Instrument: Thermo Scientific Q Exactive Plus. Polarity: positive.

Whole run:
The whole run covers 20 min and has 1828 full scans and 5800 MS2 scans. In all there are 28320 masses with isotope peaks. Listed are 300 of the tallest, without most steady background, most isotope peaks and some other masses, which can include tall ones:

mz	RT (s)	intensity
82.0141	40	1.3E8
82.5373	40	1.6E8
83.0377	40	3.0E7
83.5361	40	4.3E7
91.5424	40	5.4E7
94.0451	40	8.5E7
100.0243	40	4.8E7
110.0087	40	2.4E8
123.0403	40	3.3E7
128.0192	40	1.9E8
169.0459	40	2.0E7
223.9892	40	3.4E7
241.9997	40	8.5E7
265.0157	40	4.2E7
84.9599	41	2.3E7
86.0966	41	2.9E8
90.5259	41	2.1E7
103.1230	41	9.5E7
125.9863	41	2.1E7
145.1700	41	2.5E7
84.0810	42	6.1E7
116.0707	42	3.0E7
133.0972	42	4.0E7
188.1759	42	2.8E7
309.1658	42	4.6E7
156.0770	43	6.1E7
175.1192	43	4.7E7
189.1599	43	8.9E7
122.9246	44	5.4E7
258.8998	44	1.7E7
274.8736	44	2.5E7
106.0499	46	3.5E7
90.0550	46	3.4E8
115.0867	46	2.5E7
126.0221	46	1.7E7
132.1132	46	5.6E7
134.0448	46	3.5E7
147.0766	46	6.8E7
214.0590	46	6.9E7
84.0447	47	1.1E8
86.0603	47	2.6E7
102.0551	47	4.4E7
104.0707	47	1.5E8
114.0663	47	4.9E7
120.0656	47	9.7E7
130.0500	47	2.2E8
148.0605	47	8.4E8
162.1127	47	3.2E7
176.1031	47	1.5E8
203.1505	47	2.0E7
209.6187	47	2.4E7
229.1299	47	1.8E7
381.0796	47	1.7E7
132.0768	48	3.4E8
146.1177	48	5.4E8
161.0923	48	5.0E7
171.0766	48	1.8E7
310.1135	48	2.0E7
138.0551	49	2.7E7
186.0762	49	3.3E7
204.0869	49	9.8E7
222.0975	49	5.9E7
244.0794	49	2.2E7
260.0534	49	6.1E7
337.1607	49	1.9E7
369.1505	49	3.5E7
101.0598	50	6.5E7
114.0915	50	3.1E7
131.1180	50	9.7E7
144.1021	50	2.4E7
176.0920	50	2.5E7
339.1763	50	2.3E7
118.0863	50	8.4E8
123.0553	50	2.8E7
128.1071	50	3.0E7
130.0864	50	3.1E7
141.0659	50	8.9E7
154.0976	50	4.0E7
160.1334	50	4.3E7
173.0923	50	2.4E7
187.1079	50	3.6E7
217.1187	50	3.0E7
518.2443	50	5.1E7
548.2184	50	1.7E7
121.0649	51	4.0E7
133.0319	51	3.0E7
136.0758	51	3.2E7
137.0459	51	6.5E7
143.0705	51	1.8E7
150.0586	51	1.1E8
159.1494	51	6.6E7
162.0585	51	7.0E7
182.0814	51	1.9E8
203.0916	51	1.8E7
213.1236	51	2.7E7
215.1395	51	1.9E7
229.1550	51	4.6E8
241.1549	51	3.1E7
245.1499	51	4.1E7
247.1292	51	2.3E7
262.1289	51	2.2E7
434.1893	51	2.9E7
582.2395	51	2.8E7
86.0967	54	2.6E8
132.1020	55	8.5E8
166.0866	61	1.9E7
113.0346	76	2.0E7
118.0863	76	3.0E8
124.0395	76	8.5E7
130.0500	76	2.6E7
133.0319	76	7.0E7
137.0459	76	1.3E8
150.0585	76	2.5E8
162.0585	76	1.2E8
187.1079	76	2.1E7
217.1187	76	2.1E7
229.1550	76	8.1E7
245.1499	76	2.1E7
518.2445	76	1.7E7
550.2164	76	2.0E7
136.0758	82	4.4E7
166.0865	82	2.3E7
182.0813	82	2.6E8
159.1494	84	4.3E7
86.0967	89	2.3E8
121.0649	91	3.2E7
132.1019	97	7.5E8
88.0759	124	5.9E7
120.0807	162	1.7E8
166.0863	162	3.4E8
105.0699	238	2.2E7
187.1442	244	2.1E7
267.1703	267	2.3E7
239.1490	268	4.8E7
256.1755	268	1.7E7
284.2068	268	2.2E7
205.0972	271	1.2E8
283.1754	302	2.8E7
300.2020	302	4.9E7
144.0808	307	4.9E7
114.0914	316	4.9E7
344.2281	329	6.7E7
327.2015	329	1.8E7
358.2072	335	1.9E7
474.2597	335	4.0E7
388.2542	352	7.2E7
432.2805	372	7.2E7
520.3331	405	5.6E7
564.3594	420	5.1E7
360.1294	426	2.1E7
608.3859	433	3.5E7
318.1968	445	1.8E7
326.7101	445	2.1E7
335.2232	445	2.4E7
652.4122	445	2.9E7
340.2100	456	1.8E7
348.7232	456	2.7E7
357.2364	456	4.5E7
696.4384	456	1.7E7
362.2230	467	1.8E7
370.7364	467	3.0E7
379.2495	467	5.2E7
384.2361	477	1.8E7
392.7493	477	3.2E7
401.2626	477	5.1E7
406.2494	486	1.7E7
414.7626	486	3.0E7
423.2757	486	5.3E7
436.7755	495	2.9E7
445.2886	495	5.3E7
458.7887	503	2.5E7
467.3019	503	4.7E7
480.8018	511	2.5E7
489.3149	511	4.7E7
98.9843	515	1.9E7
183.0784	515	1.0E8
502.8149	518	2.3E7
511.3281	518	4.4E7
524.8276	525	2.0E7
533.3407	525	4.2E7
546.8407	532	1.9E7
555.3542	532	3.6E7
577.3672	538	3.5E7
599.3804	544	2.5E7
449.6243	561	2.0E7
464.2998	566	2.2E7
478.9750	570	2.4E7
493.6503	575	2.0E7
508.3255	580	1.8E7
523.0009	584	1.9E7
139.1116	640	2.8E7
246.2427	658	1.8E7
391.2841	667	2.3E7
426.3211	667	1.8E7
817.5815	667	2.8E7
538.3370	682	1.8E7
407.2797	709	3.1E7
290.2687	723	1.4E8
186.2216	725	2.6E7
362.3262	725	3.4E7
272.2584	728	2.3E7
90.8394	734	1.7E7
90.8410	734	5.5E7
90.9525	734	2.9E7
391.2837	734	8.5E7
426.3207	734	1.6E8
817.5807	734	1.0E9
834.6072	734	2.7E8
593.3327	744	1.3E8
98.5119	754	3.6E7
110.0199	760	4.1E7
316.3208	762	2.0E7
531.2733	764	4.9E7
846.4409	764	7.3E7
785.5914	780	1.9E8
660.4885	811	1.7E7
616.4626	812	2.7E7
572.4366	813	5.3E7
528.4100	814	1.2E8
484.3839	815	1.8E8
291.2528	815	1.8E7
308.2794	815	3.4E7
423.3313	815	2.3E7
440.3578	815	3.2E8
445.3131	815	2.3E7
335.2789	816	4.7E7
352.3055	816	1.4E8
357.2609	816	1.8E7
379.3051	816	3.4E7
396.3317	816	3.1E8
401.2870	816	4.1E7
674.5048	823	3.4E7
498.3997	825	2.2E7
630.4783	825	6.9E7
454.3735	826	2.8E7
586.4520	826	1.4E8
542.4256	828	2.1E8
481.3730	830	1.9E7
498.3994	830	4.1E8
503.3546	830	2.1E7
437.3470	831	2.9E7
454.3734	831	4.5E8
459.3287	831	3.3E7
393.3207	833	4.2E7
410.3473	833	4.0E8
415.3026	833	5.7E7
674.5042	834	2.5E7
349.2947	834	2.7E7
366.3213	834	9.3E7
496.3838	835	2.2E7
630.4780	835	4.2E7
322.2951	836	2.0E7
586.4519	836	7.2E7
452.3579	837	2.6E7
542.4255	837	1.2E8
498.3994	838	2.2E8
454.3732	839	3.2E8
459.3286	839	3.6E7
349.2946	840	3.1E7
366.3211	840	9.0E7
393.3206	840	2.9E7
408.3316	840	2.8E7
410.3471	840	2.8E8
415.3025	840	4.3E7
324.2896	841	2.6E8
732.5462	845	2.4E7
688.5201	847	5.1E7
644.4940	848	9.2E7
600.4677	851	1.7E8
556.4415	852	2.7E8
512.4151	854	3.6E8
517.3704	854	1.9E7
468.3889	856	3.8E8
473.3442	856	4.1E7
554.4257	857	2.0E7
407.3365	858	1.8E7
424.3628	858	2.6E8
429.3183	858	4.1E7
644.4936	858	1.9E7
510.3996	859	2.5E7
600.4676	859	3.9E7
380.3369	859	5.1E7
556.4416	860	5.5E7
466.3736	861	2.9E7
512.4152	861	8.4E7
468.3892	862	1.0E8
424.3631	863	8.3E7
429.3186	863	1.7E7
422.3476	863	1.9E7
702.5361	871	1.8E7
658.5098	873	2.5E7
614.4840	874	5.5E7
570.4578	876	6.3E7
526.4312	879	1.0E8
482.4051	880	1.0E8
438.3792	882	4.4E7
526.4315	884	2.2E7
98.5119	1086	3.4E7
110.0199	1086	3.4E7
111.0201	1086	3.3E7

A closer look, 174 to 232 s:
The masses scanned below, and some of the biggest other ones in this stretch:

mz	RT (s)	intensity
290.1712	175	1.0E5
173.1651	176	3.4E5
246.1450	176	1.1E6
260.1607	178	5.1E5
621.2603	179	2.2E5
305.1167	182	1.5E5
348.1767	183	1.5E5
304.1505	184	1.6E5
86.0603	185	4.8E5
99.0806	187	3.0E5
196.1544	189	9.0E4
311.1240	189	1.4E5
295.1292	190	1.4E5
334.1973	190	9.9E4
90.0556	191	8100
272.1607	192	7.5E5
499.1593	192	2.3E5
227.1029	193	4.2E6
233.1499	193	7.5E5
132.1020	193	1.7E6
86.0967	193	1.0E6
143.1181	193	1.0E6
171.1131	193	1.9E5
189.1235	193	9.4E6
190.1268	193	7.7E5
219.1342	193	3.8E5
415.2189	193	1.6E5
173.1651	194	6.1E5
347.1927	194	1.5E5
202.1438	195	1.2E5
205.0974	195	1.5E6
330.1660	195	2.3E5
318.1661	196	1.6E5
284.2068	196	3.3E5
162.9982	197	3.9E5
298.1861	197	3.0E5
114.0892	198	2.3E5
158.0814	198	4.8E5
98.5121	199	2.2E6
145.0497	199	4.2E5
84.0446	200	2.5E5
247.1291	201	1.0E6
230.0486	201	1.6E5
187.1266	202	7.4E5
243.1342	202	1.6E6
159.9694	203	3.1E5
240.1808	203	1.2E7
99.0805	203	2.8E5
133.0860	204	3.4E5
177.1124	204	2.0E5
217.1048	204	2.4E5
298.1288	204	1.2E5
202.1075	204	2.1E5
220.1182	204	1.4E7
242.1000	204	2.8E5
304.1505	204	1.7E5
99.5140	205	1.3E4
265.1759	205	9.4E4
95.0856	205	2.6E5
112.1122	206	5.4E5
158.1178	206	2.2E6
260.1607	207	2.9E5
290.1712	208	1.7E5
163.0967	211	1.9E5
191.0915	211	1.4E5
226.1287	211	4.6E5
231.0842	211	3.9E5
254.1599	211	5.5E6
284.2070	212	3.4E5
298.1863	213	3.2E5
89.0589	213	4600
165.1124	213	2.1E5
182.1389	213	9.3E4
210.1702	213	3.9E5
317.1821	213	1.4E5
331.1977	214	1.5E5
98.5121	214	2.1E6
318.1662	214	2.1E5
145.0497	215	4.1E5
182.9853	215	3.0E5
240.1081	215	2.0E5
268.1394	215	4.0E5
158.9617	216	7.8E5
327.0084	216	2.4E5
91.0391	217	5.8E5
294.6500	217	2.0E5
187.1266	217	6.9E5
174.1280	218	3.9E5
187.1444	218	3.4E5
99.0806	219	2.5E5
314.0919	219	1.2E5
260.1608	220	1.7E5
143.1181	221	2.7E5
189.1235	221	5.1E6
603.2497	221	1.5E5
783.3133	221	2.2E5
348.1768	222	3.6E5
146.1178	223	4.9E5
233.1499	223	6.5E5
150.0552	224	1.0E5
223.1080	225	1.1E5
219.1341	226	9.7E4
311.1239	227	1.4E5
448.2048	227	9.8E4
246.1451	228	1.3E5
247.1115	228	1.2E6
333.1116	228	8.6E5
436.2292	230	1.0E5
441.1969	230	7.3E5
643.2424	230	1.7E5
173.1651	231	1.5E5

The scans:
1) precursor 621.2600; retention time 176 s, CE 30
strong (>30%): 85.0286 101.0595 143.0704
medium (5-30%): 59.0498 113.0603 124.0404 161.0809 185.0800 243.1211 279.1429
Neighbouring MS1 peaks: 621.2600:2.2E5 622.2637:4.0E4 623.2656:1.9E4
Ion C24H45O18+, likely [M+H]+ of C24H44O18; structure open.
Assigned peaks:
- m/z 59.0498 C3H7O+
- m/z 85.0286 C4H5O2+
- m/z 101.0595 C5H9O2+
- m/z 113.0603 C6H9O2+
- m/z 143.0704 C7H11O3+
- m/z 161.0809 C7H13O4+
- m/z 185.0800 C9H13O4+
- m/z 279.1429 C12H23O7+

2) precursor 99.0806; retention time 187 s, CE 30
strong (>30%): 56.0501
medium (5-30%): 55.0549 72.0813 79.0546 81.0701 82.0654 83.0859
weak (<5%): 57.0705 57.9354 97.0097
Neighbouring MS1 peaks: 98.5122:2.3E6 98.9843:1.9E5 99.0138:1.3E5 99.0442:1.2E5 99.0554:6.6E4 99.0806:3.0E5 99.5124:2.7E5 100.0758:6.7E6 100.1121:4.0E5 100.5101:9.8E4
Ion C6H11O+, likely [M+H]+ of C6H10O; structure open. Some main peaks are unassigned, so the spectrum may be mixed. The spectrum may be mixed.

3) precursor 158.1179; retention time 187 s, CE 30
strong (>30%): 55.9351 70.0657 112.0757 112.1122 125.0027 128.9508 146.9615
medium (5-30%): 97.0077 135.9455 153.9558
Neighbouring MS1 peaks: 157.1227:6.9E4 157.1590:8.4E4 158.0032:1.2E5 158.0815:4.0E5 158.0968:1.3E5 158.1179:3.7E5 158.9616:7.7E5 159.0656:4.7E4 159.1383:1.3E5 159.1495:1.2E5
Composition C8H16NO2+; not identified further. The spectrum may be mixed.

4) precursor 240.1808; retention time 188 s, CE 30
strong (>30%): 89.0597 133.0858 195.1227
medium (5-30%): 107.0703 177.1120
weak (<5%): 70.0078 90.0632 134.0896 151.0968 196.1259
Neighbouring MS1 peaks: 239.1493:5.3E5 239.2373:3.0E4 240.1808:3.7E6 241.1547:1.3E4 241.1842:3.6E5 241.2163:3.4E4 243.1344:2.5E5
Likely 3,6,9,12-Tetraoxatetradecan-1-ol, CCOCCOCCOCCOCCO (C10H22O5, [M+NH4]+). Class: Organooxygen compounds.
Assigned peaks:
- m/z 89.0597 C4H9O2+
- m/z 107.0703 C4H11O3+
- m/z 177.1120 C8H17O4+
- m/z 195.1227 C8H19O5+ loss of C2H7N
Candidates for C10H22O5 [M+NH4]+, with the chance of each:
- 3,6,9,12-Tetraoxatetradecan-1-ol, CCOCCOCCOCCOCCO (73%)
- something else (27%)

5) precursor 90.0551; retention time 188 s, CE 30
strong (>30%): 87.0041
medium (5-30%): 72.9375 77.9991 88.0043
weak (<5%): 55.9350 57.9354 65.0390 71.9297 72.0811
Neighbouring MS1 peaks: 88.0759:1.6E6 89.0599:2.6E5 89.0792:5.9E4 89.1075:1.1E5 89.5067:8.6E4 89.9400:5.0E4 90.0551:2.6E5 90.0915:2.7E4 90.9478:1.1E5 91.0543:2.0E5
Composition C3H8NO2+; not identified further. Some main peaks are unassigned, so the spectrum may be mixed.

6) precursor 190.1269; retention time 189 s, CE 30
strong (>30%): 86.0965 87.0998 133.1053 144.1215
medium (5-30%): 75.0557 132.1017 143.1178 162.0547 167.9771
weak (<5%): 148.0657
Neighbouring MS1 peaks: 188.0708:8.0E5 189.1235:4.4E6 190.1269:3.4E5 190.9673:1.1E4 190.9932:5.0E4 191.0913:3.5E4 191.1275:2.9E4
Composition C8H17N2O3+; not identified further. What was isolated is the M+1 isotope of that ion.

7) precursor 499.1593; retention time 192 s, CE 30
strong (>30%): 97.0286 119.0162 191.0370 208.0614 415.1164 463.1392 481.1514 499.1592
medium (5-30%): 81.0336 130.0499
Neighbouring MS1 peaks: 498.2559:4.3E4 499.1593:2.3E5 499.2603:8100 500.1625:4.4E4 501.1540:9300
Neutral losses: 2 H2O to 463.1392. Fragments with one fitting formula: 130.0499 C5H8NO3+, 97.0286 C5H5O2+, 81.0336 C5H5O+. Tentative formulas, best first: C18H31N2O12S+ 0.31.

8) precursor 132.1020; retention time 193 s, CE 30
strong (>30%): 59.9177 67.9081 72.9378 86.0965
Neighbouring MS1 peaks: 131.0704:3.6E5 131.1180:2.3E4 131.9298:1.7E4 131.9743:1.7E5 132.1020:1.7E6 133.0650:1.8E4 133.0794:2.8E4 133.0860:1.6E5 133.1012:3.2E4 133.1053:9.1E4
Composition C6H14NO2+; not identified further. May be an in-source fragment. Some main peaks are unassigned, so the spectrum may be mixed.

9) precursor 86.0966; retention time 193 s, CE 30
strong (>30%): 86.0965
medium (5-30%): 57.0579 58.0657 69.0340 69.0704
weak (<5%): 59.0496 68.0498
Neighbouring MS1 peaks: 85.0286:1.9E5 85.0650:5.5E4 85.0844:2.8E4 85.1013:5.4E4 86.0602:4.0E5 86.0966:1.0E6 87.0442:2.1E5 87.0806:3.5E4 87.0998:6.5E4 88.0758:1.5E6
Composition C5H12N+; not identified further. May be an in-source fragment.
Assigned peaks:
- m/z 58.0657 C3H8N+ loss of C2H4
- m/z 69.0704 C5H9+ loss of NH3
- m/z 86.0965 C5H12N+ (precursor)

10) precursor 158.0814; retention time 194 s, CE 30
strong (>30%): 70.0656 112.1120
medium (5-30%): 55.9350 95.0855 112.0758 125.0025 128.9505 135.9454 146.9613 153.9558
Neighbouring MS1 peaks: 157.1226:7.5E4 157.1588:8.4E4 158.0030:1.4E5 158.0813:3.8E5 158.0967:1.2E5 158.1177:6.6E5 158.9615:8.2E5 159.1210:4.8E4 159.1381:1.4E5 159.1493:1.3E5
Composition C7H12NO3+; not identified further. This scan alone may not settle the call. Some main peaks are unassigned, so the spectrum may be mixed. The spectrum may be mixed.

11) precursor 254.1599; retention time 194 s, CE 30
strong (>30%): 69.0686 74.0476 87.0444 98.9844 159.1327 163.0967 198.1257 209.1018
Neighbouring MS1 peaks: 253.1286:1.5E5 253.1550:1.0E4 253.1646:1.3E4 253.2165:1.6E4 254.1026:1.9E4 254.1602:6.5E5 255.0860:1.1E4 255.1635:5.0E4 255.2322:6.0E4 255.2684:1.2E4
Composition C10H24NO6+; not identified further.

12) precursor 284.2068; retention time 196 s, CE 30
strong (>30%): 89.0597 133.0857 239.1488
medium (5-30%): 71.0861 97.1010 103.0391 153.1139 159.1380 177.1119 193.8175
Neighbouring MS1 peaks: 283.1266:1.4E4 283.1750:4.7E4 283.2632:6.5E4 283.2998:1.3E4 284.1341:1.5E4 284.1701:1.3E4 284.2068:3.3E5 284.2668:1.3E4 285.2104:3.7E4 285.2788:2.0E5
Ion C12H30NO6+, likely [M+NH4]+ of C12H26O6; structure open. Class: Organooxygen compounds. This scan alone may not settle the call.
Assigned peaks:
- m/z 71.0861 C5H11+
- m/z 89.0597 C4H9O2+
- m/z 97.1010 C7H13+
- m/z 103.0391 C4H7O3+
- m/z 159.1380 C9H19O2+
- m/z 239.1488 C10H23O6+ loss of C2H7N
Candidates for C12H26O6 [M+NH4]+, with the chance of each:
- 3,6,9,12,15-Pentaoxaheptadecan-1-ol, CCOCCOCCOCCOCCOCCO (49%)
- something else (51%)

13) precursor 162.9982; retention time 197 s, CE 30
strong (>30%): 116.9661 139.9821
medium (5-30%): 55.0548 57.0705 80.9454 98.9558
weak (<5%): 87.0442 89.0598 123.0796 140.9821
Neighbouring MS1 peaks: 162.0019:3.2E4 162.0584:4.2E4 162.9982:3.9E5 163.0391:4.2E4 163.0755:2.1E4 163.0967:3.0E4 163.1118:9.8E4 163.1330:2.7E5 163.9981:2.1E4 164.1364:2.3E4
Reads as inorganic or metal-containing ion. The spectrum may be mixed.

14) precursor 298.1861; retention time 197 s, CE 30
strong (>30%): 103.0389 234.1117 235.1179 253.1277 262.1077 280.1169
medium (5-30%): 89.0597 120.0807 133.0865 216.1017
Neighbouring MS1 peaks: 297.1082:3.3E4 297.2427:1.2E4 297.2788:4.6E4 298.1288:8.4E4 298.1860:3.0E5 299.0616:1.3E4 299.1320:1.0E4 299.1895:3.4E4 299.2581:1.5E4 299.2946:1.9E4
Composition C12H28NO7+; not identified further. This scan alone may not settle the call.

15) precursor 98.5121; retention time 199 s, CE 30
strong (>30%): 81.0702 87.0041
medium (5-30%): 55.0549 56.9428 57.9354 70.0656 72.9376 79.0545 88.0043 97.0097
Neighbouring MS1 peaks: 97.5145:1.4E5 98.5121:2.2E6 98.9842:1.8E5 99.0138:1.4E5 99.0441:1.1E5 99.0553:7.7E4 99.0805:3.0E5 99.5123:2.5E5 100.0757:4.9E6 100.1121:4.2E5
Not annotated.

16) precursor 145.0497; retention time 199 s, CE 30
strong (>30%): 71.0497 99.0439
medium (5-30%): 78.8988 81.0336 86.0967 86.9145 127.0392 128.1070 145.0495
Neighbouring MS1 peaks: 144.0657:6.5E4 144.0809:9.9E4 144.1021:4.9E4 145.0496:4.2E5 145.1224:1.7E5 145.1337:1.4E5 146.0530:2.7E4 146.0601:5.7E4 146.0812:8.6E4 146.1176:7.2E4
Neutral losses: H2O to 127.0392, CH2O2 to 99.0439, CH2O2 + H2O to 81.0336, C2H2O3 to 71.0497. Fragments with one fitting formula: 127.0392 C6H7O3+, 81.0336 C5H5O+, 71.0497 C4H7O+.

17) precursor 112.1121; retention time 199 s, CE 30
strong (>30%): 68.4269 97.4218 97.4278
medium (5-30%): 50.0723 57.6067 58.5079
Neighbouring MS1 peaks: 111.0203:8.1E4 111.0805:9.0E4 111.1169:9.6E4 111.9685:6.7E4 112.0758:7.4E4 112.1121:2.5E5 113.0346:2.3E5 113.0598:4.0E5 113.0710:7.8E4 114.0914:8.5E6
Best ion formula, uncertain: C7H14N+. May be an in-source fragment. Some main peaks are unassigned, so the spectrum may be mixed.

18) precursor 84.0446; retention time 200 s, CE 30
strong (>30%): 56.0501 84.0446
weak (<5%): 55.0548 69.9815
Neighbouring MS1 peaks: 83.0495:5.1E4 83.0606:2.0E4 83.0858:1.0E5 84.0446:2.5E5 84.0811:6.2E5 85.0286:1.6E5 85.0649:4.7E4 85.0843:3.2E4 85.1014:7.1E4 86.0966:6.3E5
Ion C4H6NO+, likely [M+H]+ of C4H5NO; structure open. This scan alone may not settle the call. The spectrum may be mixed.
Assigned peaks:
- m/z 56.0501 C3H6N+ loss of CO
- m/z 84.0446 C4H6NO+ (precursor)

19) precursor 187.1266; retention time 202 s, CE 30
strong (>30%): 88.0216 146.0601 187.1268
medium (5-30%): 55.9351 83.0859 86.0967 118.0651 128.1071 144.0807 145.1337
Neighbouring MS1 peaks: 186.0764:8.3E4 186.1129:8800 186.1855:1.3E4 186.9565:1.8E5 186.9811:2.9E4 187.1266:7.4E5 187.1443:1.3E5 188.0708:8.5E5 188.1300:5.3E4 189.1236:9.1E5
Composition C9H19N2S+; not identified further. This scan alone may not settle the call. Some main peaks are unassigned, so the spectrum may be mixed.

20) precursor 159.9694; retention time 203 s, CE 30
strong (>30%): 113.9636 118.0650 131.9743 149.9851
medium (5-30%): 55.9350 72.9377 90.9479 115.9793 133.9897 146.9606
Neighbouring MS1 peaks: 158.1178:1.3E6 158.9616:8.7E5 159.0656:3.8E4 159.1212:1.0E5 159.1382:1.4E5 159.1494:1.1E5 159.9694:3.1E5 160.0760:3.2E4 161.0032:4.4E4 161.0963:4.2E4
Reads as inorganic or metal-containing ion.

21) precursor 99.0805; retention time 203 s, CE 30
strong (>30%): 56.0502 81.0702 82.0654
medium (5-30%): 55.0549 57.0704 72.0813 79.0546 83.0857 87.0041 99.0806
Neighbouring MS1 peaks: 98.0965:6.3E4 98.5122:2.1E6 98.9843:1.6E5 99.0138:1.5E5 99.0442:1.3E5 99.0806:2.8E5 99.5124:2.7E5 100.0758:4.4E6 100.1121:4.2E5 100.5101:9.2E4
Composition C6H11O+; not identified further. The spectrum may be mixed.

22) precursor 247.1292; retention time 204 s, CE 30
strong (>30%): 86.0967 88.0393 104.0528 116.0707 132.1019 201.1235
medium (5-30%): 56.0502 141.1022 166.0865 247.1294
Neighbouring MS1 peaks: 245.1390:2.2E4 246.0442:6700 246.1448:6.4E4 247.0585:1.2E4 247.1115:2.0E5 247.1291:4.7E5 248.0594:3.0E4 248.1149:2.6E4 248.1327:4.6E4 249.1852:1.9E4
[M+H]+ of C10H18N2O5; a weak lead is Asp-Ile, CCC(C)C(NC(=O)C(N)CC(=O)O)C(=O)O or something close to it. Class: Carboxylic acids and derivatives.
Assigned peaks:
- m/z 56.0502 C3H6N+
- m/z 86.0967 C5H12N+
- m/z 88.0393 C3H6NO2+
- m/z 116.0707 C5H10NO2+
- m/z 132.1019 C6H14NO2+
- m/z 141.1022 C7H13N2O+
- m/z 166.0865 C9H12NO2+
- m/z 201.1235 C9H17N2O3+ loss of CH2O2
- m/z 247.1294 C10H19N2O5+ (precursor)

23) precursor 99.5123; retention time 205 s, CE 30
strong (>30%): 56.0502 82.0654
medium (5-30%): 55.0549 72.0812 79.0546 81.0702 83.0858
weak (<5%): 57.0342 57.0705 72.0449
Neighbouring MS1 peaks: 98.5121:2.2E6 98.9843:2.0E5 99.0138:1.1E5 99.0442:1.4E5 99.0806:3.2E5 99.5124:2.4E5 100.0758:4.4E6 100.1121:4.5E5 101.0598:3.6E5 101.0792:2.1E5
Unknown. The spectrum may be mixed.

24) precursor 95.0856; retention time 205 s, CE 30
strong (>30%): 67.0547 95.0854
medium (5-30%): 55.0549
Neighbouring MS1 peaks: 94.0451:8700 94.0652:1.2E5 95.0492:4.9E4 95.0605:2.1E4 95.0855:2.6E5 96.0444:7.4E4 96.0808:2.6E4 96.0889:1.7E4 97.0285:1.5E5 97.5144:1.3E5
Ion C7H11+, likely [M+H-H2O]+ of C7H12O; structure open. This scan alone may not settle the call.
Assigned peaks:
- m/z 55.0549 C4H7+ loss of C3H4
- m/z 67.0547 C5H7+ loss of C2H4
- m/z 95.0854 C7H11+ (precursor)
Candidates for C7H12O [M+H-H2O]+, with the chance of each:
- 2E,4Z-Heptadien-1-ol, CCC=CC=CCO (19%)
- something else (81%)

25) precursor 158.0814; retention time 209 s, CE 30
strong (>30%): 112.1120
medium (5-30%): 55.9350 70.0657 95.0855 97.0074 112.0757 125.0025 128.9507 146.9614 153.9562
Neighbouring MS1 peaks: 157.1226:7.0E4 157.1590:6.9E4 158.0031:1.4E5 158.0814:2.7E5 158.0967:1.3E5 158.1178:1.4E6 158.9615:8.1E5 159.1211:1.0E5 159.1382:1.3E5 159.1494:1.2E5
Ion C7H12NO3+, likely [M+H]+ of C7H11NO3; structure open. Some main peaks are unassigned, so the spectrum may be mixed. The spectrum may be mixed.

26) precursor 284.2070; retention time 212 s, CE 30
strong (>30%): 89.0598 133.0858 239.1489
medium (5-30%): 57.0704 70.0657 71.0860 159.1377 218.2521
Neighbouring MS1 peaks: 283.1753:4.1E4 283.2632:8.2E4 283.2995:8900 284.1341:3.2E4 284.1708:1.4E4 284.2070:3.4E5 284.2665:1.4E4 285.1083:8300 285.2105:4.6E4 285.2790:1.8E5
Ion C12H30NO6+, likely [M+NH4]+ of C12H26O6; structure open. Class: Organooxygen compounds. This scan alone may not settle the call.
Assigned peaks:
- m/z 57.0704 C4H9+
- m/z 71.0860 C5H11+
- m/z 89.0598 C4H9O2+
- m/z 159.1377 C9H19O2+
- m/z 239.1489 C10H23O6+ loss of C2H7N
Candidates for C12H26O6 [M+NH4]+, with the chance of each:
- 3,6,9,12,15-Pentaoxaheptadecan-1-ol, CCOCCOCCOCCOCCOCCO (49%)
- something else (51%)

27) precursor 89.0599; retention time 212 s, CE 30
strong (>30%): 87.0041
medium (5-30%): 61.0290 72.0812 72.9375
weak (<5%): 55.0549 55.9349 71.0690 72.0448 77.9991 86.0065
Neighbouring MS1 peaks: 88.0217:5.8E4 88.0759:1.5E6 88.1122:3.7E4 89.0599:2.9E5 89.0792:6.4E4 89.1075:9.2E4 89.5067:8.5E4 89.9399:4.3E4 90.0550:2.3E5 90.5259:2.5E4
Composition C4H9O2+; not identified further. This scan alone may not settle the call. Some main peaks are unassigned, so the spectrum may be mixed. The spectrum may be mixed.

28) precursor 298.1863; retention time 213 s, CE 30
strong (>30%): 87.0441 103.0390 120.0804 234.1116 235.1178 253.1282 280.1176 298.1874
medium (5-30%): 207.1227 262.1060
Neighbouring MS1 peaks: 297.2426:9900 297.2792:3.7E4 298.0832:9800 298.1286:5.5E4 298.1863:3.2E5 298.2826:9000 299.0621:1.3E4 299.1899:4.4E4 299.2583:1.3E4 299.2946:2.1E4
Composition C12H28NO7+; not identified further. This scan alone may not settle the call.
Assigned peaks:
- m/z 87.0441 C4H7O2+
- m/z 103.0390 C4H7O3+
- m/z 207.1227 C9H19O5+ loss of C3H9NO2
- m/z 235.1178 C10H19O6+
- m/z 253.1282 C10H21O7+ loss of C2H7N
- m/z 298.1874 C12H28NO7+ (precursor)

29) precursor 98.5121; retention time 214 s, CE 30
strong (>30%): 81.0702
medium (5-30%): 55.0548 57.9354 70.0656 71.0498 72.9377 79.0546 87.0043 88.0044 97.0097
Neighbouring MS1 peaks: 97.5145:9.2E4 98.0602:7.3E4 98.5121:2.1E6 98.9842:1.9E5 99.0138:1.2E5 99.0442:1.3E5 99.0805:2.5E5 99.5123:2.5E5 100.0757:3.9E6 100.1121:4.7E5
Unassigned.

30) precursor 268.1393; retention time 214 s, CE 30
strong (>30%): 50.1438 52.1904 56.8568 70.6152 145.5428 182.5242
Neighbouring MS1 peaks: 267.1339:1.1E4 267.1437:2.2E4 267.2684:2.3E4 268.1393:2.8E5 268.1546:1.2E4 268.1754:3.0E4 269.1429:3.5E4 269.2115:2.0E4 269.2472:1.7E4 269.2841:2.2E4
Best ion formula, uncertain: C10H22NO7+. This scan alone may not settle the call. Some main peaks are unassigned, so the spectrum may be mixed.

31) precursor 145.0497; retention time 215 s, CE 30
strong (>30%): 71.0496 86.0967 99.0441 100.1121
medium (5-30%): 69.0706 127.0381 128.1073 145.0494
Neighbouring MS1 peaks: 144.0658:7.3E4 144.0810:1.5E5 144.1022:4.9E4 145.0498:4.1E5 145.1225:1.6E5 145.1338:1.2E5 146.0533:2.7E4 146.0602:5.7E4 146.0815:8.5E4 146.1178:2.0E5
Neutral losses: H2O to 127.0381, CH2O2 to 99.0441, C2H2O3 to 71.0496. Fragments with one fitting formula: 99.0441 C5H7O2+, 71.0496 C4H7O+, 69.0706 C5H9+.

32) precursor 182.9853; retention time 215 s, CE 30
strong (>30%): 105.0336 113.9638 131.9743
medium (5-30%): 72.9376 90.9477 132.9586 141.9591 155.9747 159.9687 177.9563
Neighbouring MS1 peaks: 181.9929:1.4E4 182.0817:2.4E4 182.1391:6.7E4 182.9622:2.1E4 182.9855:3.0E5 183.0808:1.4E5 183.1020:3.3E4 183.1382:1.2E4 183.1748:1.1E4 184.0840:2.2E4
Reads as inorganic or metal-containing ion.

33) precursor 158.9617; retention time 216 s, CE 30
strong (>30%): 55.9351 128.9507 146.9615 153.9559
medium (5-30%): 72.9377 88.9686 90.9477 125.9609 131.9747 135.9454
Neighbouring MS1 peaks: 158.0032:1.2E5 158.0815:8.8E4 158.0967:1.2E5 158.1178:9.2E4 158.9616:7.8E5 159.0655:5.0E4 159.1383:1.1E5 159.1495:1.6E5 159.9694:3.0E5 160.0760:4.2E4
Reads as salt cluster ion.

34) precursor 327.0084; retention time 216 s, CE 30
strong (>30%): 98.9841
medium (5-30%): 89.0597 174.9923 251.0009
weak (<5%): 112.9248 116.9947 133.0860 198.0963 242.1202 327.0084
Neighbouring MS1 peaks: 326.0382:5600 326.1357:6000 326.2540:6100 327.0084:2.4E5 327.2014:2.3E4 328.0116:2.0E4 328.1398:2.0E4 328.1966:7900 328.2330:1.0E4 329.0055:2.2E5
Best ion formula, uncertain: C9H19Cl3O4P+.
Candidates for C9H18Cl3O4P [M+H]+, with the chance of each:
- Tris(2-chloropropyl) phosphate, CC(Cl)COP(=O)(OCC(C)Cl)OCC(C)Cl (19%)
- Tris(1-chloro-2-propyl)phosphate, CC(CCl)OP(=O)(OC(C)CCl)OC(C)CCl (17%)
- bis(1-chloropropan-2-yl) 2-chloropropyl phosphate, CC(Cl)COP(=O)(OC(C)CCl)OC(C)CCl (6%)
- 1-chloropropan-2-yl bis(2-chloropropyl) phosphate, CC(Cl)COP(=O)(OCC(C)Cl)OC(C)CCl (4%)
- Tris(3-chloropropyl) phosphate, O=P(OCCCCl)(OCCCCl)OCCCCl (4%)
- something else (50%)

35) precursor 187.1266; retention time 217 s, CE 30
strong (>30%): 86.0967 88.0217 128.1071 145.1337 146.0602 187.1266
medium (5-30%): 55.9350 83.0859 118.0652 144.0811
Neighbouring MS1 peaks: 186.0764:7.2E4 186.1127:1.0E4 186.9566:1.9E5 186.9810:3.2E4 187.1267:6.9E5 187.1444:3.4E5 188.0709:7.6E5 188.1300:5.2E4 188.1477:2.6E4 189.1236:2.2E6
Composition C9H19N2S+; not identified further. This scan alone may not settle the call. Some main peaks are unassigned, so the spectrum may be mixed.

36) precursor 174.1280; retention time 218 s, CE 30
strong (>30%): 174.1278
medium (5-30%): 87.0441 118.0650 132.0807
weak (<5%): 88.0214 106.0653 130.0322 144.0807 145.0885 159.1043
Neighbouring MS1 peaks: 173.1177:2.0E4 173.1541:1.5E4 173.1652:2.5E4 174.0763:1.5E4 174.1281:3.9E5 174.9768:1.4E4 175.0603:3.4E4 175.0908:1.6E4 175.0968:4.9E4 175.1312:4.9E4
Tentatively 2,2,4-Trimethyl-1,2-dihydroquinoline, CC1=CC(C)(C)Nc2ccccc21 (C12H15N, [M+H]+). Class: Quinolines and derivatives.
Assigned peaks:
- m/z 106.0653 C7H8N+ loss of C5H8
- m/z 118.0650 C8H8N+ loss of C4H8
- m/z 132.0807 C9H10N+ loss of C3H6
- m/z 144.0807 C10H10N+ loss of C2H6
- m/z 145.0885 C10H11N+•
- m/z 159.1043 C11H13N+•
- m/z 174.1278 C12H16N+ (precursor)
Candidates for C12H15N [M+H]+, with the chance of each:
- 2,2,4-Trimethyl-1,2-dihydroquinoline, CC1=CC(C)(C)Nc2ccccc21 (65%)
- something else (35%)

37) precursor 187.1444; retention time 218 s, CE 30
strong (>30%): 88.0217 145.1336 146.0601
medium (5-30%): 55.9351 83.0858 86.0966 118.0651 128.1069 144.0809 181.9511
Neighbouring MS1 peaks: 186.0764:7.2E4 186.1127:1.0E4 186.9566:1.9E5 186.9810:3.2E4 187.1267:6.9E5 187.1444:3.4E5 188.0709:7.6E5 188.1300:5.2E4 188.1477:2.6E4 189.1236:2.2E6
Composition C9H19N2O2+; not identified further. May be an in-source fragment. Some main peaks are unassigned, so the spectrum may be mixed. The spectrum may be mixed.

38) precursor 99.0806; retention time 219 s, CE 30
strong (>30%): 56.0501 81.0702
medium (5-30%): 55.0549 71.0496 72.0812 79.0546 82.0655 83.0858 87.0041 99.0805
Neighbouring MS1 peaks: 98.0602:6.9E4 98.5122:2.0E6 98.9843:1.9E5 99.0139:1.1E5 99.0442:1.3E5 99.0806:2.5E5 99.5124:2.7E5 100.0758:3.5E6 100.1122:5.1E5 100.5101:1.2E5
Composition C6H11O+; not identified further. The spectrum may be mixed.

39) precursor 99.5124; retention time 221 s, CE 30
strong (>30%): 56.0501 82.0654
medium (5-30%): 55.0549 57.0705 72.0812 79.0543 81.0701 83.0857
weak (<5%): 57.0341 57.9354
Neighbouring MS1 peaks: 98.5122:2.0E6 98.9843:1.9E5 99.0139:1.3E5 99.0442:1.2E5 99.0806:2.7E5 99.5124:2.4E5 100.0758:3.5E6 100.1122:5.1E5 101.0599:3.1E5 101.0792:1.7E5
Unknown. The spectrum may be mixed.

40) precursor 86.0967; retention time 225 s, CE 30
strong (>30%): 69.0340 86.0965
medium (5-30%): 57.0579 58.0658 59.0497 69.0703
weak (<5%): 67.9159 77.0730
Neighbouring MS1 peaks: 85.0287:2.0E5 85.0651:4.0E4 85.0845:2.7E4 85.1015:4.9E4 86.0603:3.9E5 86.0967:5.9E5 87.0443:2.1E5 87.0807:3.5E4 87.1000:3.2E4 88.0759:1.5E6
Composition C5H12N+; not identified further. May be an in-source fragment.

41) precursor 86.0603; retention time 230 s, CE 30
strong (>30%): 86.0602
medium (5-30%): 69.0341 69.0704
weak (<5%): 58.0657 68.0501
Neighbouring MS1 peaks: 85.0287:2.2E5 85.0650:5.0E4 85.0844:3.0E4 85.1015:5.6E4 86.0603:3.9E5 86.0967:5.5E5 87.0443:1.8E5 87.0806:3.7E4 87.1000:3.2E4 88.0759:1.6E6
Composition C4H8NO+; not identified further. The spectrum may be mixed.
Assigned peaks:
- m/z 58.0657 C3H8N+ loss of CO
- m/z 68.0501 C4H6N+ loss of H2O
- m/z 69.0341 C4H5O+ loss of NH3
- m/z 86.0602 C4H8NO+ (precursor)

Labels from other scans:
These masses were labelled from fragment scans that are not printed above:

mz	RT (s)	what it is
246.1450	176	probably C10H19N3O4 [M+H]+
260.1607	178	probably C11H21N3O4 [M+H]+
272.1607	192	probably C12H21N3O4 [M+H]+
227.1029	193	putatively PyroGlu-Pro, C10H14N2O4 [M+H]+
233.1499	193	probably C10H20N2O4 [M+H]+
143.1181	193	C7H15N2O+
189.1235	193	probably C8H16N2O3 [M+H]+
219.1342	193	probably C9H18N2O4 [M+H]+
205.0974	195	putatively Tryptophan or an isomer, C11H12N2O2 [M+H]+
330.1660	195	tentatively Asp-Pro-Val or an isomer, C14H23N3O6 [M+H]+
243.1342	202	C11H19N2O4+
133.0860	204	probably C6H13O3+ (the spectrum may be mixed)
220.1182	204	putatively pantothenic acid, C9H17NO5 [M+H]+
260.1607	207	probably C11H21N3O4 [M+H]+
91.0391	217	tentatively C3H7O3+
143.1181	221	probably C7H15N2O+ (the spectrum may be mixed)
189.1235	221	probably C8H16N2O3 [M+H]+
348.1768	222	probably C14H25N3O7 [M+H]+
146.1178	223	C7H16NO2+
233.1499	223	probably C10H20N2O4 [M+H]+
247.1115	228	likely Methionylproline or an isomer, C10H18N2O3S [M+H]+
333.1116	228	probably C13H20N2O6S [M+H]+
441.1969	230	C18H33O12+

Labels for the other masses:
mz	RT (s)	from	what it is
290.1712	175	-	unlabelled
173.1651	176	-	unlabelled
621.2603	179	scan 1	probably C24H44O18 [M+H]+
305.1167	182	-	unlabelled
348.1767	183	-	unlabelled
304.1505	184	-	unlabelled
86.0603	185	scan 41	C4H8NO+ (the spectrum may be mixed)
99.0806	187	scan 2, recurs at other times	probably C6H10O [M+H]+ (the spectrum may be mixed) (perhaps background, or a peak's tail)
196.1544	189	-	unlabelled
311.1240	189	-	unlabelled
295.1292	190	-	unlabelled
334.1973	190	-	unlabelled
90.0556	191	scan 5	probably C3H8NO2+ (the spectrum may be mixed)
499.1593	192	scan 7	unlabelled
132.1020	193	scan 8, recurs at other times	probably C6H14NO2+ (the spectrum may be mixed) (perhaps background, or a peak's tail)
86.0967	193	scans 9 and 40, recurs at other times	C5H12N+ (perhaps background, or a peak's tail)
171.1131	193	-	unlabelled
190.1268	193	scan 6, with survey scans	probably an isotope peak of 189.1235
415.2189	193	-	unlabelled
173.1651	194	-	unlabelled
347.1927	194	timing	probably [M+NH4]+ of the molecule that gives 330.1660 (tentatively Asp-Pro-Val or an isomer)
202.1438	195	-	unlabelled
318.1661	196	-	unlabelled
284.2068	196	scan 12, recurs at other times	probably C12H26O6 [M+NH4]+ (perhaps background, or a peak's tail)
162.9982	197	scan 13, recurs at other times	probably an inorganic or metal-containing ion (perhaps background, or a peak's tail)
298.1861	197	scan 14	probably C12H28NO7+
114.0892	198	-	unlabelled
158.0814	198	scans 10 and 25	probably C7H11NO3 [M+H]+ (the spectrum may be mixed)
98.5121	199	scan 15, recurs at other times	unlabelled (perhaps background, or a peak's tail)
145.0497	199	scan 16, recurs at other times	unlabelled (perhaps background, or a peak's tail)
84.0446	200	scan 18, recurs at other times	probably C4H5NO [M+H]+ (the spectrum may be mixed) (perhaps background, or a peak's tail)
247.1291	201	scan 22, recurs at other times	tentatively Asp-Ile or an isomer, C10H18N2O5 [M+H]+ (perhaps background, or a peak's tail)
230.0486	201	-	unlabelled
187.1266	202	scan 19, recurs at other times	probably C9H19N2S+ (the spectrum may be mixed) (perhaps background, or a peak's tail)
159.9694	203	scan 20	probably an inorganic or metal-containing ion
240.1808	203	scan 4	likely 3,6,9,12-Tetraoxatetradecan-1-ol, C10H22O5 [M+NH4]+, usually a lab contaminant
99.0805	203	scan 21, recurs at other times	probably C6H11O+ (the spectrum may be mixed) (perhaps background, or a peak's tail)
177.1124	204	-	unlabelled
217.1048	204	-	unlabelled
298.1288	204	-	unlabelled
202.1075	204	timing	probably [M+H-H2O]+ of the molecule that gives 220.1182 (putatively pantothenic acid)
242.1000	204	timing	probably [M+Na]+ of the molecule that gives 220.1182 (putatively pantothenic acid)
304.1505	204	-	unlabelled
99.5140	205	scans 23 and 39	unlabelled
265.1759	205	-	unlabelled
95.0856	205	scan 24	probably C7H12O [M+H-H2O]+
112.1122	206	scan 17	tentatively C7H14N+ (the spectrum may be mixed)
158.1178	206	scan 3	probably C8H16NO2+ (the spectrum may be mixed)
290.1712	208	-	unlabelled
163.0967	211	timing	probably an in-source fragment of the molecule that gives 254.1599 (C10H24NO6+)
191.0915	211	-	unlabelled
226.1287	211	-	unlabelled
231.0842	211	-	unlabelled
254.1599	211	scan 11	probably C10H24NO6+
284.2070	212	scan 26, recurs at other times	probably C12H26O6 [M+NH4]+ (perhaps background, or a peak's tail)
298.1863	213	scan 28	probably C12H28NO7+
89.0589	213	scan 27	probably C4H9O2+ (the spectrum may be mixed)
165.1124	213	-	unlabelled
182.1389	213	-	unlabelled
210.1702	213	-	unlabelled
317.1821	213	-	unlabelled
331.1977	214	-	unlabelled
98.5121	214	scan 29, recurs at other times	unlabelled (perhaps background, or a peak's tail)
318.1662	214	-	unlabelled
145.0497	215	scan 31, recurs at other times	unlabelled (perhaps background, or a peak's tail)
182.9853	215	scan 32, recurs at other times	probably an inorganic or metal-containing ion (perhaps background, or a peak's tail)
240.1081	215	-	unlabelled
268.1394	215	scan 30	tentatively C10H22NO7+ (the spectrum may be mixed)
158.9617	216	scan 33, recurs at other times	probably a salt cluster ion (perhaps background, or a peak's tail)
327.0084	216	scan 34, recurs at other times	tentatively C9H19Cl3O4P+ (perhaps background, or a peak's tail)
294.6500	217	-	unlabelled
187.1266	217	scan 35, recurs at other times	probably C9H19N2S+ (the spectrum may be mixed) (perhaps background, or a peak's tail)
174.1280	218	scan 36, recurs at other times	tentatively 2,2,4-Trimethyl-1,2-dihydroquinoline, C12H15N [M+H]+, usually a lab contaminant (perhaps background, or a peak's tail)
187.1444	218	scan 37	probably C9H19N2O2+ (the spectrum may be mixed)
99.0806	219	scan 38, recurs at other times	probably C6H11O+ (the spectrum may be mixed) (perhaps background, or a peak's tail)
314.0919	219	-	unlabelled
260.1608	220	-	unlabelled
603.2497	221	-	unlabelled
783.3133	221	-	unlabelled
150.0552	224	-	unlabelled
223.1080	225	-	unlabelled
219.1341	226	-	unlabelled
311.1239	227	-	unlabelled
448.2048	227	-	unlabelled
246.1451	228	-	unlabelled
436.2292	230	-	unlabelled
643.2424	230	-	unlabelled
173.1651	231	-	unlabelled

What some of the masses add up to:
- At 195 s, 2 masses probably come from one molecule, tentatively Asp-Pro-Val or an isomer (C14H23N3O6): 330.1660 [M+H]+ and 347.1927 [M+NH4]+.
- At 204 s, 3 masses probably come from one molecule, putatively pantothenic acid (C9H17NO5): 220.1182 [M+H]+, 242.1000 [M+Na]+ and 202.1075 [M+H-H2O]+.